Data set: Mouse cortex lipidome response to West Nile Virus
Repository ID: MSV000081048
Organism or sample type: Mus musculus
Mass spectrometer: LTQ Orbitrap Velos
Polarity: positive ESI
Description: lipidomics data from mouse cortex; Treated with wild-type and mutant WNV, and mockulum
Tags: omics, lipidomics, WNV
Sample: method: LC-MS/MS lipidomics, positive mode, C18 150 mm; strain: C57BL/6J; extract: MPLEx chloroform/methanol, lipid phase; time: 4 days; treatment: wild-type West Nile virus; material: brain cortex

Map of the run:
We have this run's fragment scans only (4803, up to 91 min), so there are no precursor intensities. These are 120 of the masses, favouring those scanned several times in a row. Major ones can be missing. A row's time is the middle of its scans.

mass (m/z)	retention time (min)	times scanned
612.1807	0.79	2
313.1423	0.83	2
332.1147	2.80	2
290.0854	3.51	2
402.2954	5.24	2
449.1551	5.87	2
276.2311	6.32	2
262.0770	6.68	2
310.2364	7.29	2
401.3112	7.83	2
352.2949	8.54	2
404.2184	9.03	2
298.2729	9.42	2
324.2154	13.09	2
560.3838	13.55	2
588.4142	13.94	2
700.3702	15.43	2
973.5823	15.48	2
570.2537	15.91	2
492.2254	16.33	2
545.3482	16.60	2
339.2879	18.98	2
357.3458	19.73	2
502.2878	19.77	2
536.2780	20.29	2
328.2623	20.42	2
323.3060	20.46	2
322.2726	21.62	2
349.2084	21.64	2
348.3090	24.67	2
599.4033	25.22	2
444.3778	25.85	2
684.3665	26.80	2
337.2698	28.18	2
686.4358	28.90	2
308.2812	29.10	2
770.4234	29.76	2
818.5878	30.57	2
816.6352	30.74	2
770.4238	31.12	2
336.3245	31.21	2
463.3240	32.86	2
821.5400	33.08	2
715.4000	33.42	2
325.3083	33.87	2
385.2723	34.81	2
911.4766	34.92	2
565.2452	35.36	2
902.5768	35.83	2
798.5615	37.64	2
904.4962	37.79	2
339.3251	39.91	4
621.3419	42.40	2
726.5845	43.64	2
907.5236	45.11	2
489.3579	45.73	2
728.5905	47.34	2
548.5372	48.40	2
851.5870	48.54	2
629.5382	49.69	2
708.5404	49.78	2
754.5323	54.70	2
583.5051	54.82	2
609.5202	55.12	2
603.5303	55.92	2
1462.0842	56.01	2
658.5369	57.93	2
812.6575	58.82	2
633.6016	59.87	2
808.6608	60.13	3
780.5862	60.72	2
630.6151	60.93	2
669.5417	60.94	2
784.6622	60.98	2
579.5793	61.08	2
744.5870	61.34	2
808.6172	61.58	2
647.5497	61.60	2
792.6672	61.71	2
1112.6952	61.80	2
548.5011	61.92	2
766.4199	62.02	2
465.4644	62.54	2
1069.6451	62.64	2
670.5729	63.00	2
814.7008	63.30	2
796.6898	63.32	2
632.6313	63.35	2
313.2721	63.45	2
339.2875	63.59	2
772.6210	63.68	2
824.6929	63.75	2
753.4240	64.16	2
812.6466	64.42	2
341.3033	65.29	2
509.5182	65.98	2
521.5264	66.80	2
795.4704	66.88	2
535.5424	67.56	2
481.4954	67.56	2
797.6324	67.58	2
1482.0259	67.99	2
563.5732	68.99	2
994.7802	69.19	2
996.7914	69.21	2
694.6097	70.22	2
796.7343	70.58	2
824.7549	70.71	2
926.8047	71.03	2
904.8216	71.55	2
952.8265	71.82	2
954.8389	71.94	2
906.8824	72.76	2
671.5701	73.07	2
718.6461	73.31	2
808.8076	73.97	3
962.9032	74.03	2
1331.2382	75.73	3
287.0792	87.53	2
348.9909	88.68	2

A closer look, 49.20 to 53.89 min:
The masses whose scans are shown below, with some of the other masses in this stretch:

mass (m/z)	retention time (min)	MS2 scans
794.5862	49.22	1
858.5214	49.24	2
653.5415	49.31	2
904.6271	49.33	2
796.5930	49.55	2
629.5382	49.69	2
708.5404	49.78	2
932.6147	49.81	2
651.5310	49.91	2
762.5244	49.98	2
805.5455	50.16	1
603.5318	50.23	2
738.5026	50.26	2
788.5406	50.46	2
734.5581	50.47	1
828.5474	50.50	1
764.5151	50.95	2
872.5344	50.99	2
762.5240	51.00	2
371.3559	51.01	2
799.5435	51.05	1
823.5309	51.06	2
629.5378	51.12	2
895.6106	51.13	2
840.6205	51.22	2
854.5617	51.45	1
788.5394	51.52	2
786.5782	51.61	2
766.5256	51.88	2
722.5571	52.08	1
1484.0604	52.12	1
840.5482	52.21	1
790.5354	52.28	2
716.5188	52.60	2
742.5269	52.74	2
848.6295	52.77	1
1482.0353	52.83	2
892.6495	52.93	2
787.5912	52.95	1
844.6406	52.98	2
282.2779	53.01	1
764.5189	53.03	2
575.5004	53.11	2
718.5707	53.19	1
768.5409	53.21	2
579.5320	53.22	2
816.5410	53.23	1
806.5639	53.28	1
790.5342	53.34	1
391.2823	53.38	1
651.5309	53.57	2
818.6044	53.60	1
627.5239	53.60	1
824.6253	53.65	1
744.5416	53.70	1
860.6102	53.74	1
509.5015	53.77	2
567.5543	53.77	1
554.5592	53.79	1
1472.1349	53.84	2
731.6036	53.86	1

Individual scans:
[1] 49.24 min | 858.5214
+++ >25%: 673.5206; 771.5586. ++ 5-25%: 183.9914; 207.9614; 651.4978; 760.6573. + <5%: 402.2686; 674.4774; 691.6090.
Tentative composition C46H78NNaO10P+. This ion alone may not settle the call.

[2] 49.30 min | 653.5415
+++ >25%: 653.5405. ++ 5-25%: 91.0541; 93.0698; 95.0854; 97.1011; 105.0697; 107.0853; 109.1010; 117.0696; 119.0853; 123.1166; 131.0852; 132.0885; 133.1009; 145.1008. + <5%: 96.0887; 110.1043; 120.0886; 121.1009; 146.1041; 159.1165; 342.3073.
By mass alone: 159.1165 C12H15+, 145.1008 C11H13+, 133.1009 C10H13+, 131.0852 C10H11+, 123.1166 C9H15+, 121.1009 C9H13+, 119.0853 C9H11+, 117.0696 C9H9+, 109.1010 C8H13+, 107.0853 C8H11+, 105.0697 C8H9+, 97.1011 C7H13+, 95.0854 C7H11+, 93.0698 C7H9+, 91.0541 C7H7+. Often a marker: 91.0541 (benzyl or tropylium); isomers are possible. Formula candidates: C38H73N2O6+, score 0.12. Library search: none.

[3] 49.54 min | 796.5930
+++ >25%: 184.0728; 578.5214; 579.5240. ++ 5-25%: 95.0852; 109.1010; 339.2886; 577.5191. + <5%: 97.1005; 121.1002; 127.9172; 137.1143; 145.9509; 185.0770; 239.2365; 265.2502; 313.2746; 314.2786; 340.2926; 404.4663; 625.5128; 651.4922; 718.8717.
By mass alone: 109.1010 C8H13+, 95.0852 C7H11+. Formula: undetermined. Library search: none.

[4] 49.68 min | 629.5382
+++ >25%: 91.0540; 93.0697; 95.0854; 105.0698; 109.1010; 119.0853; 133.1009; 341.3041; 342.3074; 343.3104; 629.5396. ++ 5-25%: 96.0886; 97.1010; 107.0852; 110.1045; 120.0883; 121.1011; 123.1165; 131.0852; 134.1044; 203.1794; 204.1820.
Tentative composition C41H71O4+. The selected precursor is its M+2 isotope peak. Confidence 0.85.

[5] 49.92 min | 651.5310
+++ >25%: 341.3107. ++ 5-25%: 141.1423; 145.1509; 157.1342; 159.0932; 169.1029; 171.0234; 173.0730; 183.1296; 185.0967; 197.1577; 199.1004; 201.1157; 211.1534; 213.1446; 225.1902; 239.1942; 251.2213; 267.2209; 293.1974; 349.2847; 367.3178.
Ion formula C43H71O4+; adduct and structure open. This scan alone may not settle the call. Some main peaks are unassigned, so the spectrum may be mixed.

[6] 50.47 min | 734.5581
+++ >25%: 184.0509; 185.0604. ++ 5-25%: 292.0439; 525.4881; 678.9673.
Formula candidates: C40H82NO6P2+, score 0.41. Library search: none.

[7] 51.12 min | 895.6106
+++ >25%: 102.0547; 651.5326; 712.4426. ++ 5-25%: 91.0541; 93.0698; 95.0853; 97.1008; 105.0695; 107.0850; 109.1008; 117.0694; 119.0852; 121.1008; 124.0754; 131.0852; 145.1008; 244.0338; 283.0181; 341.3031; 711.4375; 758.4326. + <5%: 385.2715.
Tentatively the lipid PS 43:6 (C49H84NO10P, [M+NH4]+). Confidence 0.64.
Peak assignments: 91.0541: C7H7+ | 93.0698: C7H9+ | 95.0853: C7H11+ | 97.1008: C7H13+ | 102.0547: C4H8NO2+ | 105.0695: C8H9+ | 107.0850: C8H11+ | 109.1008: C8H13+ | 117.0694: C9H9+ | 119.0852: C9H11+ | 121.1008: C9H13+ | 124.0754: C7H10NO+ | 131.0852: C10H11+ | 145.1008: C11H13+ | 341.3031: C21H41O3+ | 712.4426: C37H65N2O9P+•

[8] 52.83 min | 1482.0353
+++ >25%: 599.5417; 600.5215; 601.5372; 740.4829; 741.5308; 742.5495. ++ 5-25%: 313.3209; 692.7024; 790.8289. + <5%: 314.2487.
Tentative composition C83H151O17P2+. This scan alone may not settle the call. Some main peaks are unassigned, so the spectrum may be mixed.

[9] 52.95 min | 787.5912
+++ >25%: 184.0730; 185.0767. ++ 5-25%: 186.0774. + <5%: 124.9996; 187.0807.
Tentative composition C43H84N2O8P+. This ion alone may not settle the call. Confidence 0.61.
Peak assignments: 124.9996: C2H6O4P+ | 184.0730: C5H15NO4P+ | 186.0774: C11H10N2O+•

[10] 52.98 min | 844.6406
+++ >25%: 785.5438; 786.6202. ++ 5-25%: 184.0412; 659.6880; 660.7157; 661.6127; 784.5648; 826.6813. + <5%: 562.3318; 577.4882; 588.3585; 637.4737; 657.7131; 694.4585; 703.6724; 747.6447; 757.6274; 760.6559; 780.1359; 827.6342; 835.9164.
Tentative composition C47H91NO9P+. This scan alone may not settle the call. Some main peaks are unassigned, so the spectrum may be mixed.

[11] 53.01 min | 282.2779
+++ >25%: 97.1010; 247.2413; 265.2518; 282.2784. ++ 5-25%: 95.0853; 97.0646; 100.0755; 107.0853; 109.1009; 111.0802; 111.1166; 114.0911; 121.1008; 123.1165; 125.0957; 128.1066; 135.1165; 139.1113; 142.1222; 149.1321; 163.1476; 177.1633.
Tentatively the lipid FA 18:1 amide (C18H35NO, [M+H]+). Confidence 0.53.
Peak assignments: 95.0853: C7H11+ | 97.0646: C6H9O+ | 97.1010: C7H13+ | 100.0755: C5H10NO+ | 107.0853: C8H11+ | 109.1009: C8H13+ | 111.0802: C7H11O+ | 111.1166: C8H15+ | 114.0911: C6H12NO+ | 121.1008: C9H13+ | 123.1165: C9H15+ | 125.0957: C8H13O+ | 128.1066: C7H14NO+ | 135.1165: C10H15+ | 139.1113: C9H15O+ | 142.1222: C8H16NO+ | 149.1321: C11H17+ | 247.2413: C18H31+ | 265.2518: C18H33O+ | 282.2784: C18H36NO+ (precursor)

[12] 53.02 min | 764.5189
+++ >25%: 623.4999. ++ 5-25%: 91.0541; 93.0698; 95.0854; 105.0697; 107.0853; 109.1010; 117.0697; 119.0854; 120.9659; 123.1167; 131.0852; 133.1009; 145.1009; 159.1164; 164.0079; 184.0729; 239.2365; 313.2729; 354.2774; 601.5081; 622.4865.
Ion formula C43H75NO8P+; adduct and structure open.

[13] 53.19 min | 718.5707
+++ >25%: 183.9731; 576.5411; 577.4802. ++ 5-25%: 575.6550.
Tentative composition C40H81NO7P+. This scan alone may not settle the call.

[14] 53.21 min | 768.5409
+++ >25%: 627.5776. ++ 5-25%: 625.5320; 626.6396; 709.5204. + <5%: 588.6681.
Tentative composition C43H77NO8P+. The selected precursor is its M+2 isotope peak.

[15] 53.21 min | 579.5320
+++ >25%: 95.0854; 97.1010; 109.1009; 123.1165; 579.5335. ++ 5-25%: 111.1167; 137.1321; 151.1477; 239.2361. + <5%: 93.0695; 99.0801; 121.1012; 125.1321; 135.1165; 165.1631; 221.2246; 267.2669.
Tentative composition C37H71O4+.
Peak assignments: 95.0854: C7H11+ | 97.1010: C7H13+ | 109.1009: C8H13+ | 111.1167: C8H15+ | 123.1165: C9H15+ | 137.1321: C10H17+ | 151.1477: C11H19+ | 239.2361: C16H31O+ | 579.5335: C37H71O4+ (precursor)

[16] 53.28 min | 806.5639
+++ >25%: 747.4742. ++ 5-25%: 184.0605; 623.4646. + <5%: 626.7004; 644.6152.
Tentative composition C46H81NO8P+. This scan alone may not settle the call. Some main peaks are unassigned, so the spectrum may be mixed.

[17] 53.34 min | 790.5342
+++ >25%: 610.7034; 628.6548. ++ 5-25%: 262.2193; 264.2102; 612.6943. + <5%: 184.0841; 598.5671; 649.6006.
Tentative composition C45H77NO8P+. This scan alone may not settle the call. Some main peaks are unassigned, so the spectrum may be mixed.

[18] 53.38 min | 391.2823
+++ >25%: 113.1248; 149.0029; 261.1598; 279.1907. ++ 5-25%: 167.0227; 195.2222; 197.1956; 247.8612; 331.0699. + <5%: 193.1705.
Ion formula C24H39O4+; adduct and structure open. This scan alone may not settle the call. Some main peaks are unassigned, so the spectrum may be mixed.

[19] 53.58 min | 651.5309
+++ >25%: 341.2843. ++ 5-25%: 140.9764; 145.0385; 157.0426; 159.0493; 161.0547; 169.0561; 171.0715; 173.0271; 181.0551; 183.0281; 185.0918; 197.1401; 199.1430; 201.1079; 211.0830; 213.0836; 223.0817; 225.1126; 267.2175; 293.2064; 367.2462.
C43H71O4+; most likely C43H72O5 as [M+H-H2O]+. No structure assigned. This scan alone may not settle the call. Confidence 0.88.
Peak assignments: 225.1126: C12H17O4+ | 341.2843: C24H37O+

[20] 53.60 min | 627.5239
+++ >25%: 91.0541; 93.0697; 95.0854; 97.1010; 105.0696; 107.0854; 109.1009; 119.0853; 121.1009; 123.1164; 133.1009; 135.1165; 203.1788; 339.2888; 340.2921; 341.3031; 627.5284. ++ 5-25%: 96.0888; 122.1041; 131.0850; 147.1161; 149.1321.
By mass alone: 149.1321 C11H17+, 147.1161 C11H15+, 135.1165 C10H15+, 133.1009 C10H13+, 131.0850 C10H11+, 123.1164 C9H15+, 121.1009 C9H13+, 119.0853 C9H11+, 109.1009 C8H13+, 107.0854 C8H11+, 105.0696 C8H9+, 97.1010 C7H13+, 95.0854 C7H11+, 93.0697 C7H9+, 91.0541 C7H7+. Often a marker: 91.0541 (benzyl or tropylium); isomers are possible. Formula: undetermined. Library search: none.

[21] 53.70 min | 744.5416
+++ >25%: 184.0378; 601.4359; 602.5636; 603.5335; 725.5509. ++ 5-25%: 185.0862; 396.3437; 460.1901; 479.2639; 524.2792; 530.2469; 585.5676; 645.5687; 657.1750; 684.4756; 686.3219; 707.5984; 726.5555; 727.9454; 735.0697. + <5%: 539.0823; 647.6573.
Ion formula C41H77NO8P+; adduct and structure open. The selected precursor is its M+2 isotope peak.

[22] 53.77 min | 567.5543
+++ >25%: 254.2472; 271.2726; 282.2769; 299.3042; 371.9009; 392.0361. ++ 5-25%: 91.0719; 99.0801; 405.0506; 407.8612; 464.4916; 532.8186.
By mass alone: 99.0801 C6H11O+. Formula candidates: C34H71N4O2+, score 0.14. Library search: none.

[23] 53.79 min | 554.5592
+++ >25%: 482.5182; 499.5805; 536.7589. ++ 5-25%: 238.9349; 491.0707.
Reads as inorganic or metal-containing ion. Confidence 0.65.

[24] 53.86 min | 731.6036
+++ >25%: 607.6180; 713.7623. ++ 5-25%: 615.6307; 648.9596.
Tentative composition C41H84N2O6P+. Confidence 0.52.

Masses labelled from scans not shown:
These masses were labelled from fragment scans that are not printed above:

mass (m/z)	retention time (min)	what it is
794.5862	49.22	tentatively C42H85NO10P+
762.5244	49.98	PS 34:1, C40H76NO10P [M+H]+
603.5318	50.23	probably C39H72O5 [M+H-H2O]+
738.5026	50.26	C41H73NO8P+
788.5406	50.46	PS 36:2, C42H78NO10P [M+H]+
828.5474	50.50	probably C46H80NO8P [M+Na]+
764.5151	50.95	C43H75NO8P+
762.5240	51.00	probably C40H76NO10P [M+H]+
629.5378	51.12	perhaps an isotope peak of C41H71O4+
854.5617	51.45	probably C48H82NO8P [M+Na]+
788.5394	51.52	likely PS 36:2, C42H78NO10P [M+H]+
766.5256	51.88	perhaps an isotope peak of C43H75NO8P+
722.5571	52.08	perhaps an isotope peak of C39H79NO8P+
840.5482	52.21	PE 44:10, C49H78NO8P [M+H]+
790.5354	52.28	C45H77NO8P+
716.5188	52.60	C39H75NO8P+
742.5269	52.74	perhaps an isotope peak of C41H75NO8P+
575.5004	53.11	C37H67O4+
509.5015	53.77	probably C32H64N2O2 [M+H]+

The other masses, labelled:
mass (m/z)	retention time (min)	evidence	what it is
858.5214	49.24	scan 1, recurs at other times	tentatively C46H78NNaO10P+ (perhaps background, or a peak's tail)
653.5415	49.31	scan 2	unknown
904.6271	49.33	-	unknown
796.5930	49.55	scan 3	unknown
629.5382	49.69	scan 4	perhaps an isotope peak of C41H71O4+
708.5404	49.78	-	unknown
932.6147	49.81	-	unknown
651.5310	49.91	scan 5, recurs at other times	probably C43H71O4+ (the spectrum may be mixed) (perhaps background, or a peak's tail)
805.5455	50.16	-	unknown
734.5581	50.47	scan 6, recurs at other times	unknown (perhaps background, or a peak's tail)
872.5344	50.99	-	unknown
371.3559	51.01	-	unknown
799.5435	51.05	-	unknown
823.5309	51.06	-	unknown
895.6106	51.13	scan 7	tentatively PS 43:6, C49H84NO10P [M+NH4]+
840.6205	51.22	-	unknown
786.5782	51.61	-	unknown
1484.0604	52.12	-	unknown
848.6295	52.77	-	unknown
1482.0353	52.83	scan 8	tentatively C83H151O17P2+ (the spectrum may be mixed)
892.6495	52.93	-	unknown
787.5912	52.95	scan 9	tentatively C43H84N2O8P+
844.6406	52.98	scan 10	tentatively C47H91NO9P+ (the spectrum may be mixed)
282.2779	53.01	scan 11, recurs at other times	tentatively FA 18:1 amide, C18H35NO [M+H]+, usually a lab contaminant (perhaps background, or a peak's tail)
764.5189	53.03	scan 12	probably C43H75NO8P+
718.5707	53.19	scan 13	tentatively C40H81NO7P+
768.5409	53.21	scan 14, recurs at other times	perhaps an isotope peak of C43H77NO8P+ (perhaps background, or a peak's tail)
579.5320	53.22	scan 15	tentatively C37H71O4+
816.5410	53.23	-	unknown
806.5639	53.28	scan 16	tentatively C46H81NO8P+ (the spectrum may be mixed)
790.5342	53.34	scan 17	tentatively C45H77NO8P+ (the spectrum may be mixed)
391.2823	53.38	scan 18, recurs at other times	probably C24H39O4+ (the spectrum may be mixed) (perhaps background, or a peak's tail)
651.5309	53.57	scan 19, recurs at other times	probably C43H72O5 [M+H-H2O]+ (perhaps background, or a peak's tail)
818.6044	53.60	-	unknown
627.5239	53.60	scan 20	unknown
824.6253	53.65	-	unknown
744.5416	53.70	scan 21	perhaps an isotope peak of C41H77NO8P+
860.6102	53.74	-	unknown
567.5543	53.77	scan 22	unknown
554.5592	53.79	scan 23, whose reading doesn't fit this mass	unknown
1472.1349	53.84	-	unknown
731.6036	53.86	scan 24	tentatively C41H84N2O6P+